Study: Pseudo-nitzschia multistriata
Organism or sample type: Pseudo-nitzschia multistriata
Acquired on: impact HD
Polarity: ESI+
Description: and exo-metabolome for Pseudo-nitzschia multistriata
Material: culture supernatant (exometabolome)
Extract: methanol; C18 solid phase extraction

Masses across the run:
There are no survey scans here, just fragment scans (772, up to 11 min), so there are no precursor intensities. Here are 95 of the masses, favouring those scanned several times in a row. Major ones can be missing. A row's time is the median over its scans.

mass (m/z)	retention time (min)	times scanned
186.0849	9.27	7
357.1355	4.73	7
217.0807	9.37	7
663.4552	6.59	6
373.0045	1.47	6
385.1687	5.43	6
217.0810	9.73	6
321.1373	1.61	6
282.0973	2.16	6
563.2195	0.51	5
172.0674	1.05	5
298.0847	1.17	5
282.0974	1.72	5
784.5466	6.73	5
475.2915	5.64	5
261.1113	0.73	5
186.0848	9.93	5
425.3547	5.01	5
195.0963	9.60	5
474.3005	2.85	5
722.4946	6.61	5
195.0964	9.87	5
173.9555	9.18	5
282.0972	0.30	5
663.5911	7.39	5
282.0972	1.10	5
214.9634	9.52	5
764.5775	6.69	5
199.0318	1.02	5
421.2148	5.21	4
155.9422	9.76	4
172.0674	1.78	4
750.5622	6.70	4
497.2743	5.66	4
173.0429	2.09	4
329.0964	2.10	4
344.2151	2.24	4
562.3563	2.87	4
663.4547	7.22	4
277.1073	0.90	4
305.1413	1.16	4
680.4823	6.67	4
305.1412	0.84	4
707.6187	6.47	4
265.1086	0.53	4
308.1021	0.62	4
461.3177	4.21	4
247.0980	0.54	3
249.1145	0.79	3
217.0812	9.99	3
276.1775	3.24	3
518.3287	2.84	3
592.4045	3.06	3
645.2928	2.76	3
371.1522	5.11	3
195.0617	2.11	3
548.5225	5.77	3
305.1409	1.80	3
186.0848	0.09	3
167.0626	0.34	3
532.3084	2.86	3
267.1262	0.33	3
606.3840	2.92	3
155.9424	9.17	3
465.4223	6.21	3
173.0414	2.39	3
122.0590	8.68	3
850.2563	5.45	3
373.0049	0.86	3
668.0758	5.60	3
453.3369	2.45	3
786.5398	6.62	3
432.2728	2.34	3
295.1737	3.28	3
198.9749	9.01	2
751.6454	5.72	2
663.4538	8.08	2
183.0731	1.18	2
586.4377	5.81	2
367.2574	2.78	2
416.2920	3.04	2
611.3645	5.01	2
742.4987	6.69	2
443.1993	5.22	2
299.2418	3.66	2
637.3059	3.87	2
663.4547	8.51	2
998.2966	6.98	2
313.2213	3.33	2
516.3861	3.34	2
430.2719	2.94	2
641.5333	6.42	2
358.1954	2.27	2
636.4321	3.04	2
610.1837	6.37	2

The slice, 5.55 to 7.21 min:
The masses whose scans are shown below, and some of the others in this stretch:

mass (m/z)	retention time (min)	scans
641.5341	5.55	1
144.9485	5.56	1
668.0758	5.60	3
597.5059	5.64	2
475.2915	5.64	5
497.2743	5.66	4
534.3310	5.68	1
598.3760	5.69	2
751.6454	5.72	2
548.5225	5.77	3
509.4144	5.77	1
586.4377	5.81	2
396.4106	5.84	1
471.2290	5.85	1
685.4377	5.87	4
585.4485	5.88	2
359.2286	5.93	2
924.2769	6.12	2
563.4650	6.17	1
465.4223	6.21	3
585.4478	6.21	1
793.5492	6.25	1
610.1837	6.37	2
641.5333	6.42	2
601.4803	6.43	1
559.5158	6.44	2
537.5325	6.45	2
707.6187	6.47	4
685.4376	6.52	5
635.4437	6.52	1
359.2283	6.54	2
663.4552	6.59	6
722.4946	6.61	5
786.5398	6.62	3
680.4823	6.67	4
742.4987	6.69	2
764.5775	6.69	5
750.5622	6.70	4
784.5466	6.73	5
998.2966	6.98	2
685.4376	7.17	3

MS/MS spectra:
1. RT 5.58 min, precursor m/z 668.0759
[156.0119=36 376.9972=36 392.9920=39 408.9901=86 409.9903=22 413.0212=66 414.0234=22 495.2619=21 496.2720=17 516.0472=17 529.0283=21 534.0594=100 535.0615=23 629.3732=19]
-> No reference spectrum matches. Formula: undetermined.

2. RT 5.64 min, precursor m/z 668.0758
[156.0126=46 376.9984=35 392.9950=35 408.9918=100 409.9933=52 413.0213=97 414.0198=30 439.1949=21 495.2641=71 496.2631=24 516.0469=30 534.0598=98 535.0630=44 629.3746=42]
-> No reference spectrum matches. Formula: undetermined.

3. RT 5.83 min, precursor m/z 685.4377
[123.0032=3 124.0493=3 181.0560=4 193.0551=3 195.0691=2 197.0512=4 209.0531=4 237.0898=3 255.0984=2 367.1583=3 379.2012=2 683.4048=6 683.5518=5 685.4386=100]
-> Ion formula C42H63NaO4P+; adduct and structure open. Another ion of the same compound would help confirm this.

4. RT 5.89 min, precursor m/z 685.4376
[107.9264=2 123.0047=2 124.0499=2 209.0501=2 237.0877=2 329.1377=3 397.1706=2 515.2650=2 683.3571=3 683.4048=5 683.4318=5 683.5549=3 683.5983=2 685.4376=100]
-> Ion formula C42H63NaO4P+; adduct and structure open. Another ion of the same compound would help confirm this.

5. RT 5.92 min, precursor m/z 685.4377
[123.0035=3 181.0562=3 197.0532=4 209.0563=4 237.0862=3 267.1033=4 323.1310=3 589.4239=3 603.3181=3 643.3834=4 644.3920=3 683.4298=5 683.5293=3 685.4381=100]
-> Tentative composition C42H63NaO4P+. Another ion of the same compound would help confirm this.

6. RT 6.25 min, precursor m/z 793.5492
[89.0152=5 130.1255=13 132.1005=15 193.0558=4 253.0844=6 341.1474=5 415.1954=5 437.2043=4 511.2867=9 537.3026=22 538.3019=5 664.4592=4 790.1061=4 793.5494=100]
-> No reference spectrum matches. Formula: undetermined.

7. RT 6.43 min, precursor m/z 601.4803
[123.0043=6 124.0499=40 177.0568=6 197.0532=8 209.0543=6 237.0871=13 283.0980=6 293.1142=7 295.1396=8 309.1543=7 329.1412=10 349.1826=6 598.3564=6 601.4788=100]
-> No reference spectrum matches. Formula: undetermined.

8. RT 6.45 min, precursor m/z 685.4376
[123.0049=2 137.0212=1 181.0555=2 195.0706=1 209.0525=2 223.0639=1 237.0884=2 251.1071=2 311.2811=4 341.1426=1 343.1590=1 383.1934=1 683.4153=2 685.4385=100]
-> Ion formula C42H63NaO4P+; adduct and structure open. Another ion of the same compound would help confirm this.

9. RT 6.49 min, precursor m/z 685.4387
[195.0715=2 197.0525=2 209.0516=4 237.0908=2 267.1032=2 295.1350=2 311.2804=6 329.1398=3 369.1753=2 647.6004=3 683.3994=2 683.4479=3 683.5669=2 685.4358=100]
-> Tentative composition C42H63NaO4P+. Another ion of the same compound would help confirm this.

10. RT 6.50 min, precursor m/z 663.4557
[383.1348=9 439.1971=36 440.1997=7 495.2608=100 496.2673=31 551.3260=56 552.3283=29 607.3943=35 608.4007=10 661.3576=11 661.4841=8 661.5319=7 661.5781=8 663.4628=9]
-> Ion formula C42H64O4P+; adduct and structure open. A better scan would help confirm this. Much of the strong signal is not assigned to this ion.

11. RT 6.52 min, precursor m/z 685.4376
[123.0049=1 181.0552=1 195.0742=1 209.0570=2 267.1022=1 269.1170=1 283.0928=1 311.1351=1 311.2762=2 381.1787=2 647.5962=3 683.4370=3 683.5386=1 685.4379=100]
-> Ion formula C42H63NaO4P+; adduct and structure open. Another ion of the same compound would help confirm this.

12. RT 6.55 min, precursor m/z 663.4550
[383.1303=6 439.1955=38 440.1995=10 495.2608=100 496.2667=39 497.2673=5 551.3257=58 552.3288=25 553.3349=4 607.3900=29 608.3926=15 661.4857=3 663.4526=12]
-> Ion formula C42H64O4P+; adduct and structure open. A better scan would help confirm this. Much of the strong signal is not assigned to this ion.

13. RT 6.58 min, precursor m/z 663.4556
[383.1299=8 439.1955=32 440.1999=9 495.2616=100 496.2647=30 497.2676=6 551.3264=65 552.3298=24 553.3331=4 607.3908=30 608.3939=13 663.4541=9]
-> Ion formula C42H64O4P+; adduct and structure open. A better scan would help confirm this.

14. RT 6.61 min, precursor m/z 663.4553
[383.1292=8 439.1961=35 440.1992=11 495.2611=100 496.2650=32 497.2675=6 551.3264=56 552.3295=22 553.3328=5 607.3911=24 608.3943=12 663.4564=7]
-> Ion formula C42H64O4P+; adduct and structure open. A better scan would help confirm this.

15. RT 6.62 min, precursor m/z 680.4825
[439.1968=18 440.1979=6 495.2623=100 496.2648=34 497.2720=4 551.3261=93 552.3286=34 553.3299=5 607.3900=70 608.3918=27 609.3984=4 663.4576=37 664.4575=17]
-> Tentative composition C42H67NO4P+. Another ion of the same compound would help confirm this.

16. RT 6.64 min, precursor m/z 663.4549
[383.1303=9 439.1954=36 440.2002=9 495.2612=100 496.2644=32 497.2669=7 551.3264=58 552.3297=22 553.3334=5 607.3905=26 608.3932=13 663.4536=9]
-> Ion formula C42H64O4P+; adduct and structure open. A better scan would help confirm this.

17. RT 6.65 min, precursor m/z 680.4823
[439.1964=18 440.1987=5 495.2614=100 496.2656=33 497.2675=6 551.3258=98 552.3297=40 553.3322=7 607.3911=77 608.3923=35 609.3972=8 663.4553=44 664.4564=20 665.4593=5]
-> Tentative composition C42H67NO4P+.

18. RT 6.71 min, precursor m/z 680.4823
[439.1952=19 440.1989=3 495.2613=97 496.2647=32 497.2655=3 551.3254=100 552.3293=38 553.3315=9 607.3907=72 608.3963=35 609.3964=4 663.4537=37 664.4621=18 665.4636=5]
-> Tentative composition C42H67NO4P+.

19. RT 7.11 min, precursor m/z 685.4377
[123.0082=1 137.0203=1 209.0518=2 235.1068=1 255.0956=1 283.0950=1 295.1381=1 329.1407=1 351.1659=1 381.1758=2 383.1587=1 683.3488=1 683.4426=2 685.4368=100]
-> Ion formula C42H63NaO4P+; adduct and structure open. Another ion of the same compound would help confirm this.

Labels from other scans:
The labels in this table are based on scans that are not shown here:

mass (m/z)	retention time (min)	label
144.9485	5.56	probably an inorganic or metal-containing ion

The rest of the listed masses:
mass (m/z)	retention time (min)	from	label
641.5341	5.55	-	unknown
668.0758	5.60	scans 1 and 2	unknown
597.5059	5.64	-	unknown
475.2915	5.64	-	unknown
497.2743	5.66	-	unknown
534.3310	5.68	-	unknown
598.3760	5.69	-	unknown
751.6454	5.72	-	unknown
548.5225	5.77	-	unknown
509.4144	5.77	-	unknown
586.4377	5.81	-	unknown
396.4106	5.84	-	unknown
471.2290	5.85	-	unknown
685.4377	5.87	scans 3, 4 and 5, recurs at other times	probably C42H63NaO4P+ (perhaps background, or a peak's tail)
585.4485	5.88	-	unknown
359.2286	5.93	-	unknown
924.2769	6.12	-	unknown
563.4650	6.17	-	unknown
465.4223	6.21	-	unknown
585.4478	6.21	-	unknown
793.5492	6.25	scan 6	unknown
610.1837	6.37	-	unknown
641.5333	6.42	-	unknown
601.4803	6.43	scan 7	unknown
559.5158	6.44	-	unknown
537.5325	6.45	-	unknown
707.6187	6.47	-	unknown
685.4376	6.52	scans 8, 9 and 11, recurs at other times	probably C42H63NaO4P+ (perhaps background, or a peak's tail)
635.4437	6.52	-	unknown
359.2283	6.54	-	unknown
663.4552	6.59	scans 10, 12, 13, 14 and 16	probably C42H64O4P+ (the spectrum may be mixed)
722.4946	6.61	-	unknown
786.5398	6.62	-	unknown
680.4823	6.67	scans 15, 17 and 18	tentatively C42H67NO4P+
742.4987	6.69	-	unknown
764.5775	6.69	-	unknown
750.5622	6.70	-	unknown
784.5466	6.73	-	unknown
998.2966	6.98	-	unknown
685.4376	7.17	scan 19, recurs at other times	probably C42H63NaO4P+ (perhaps background, or a peak's tail)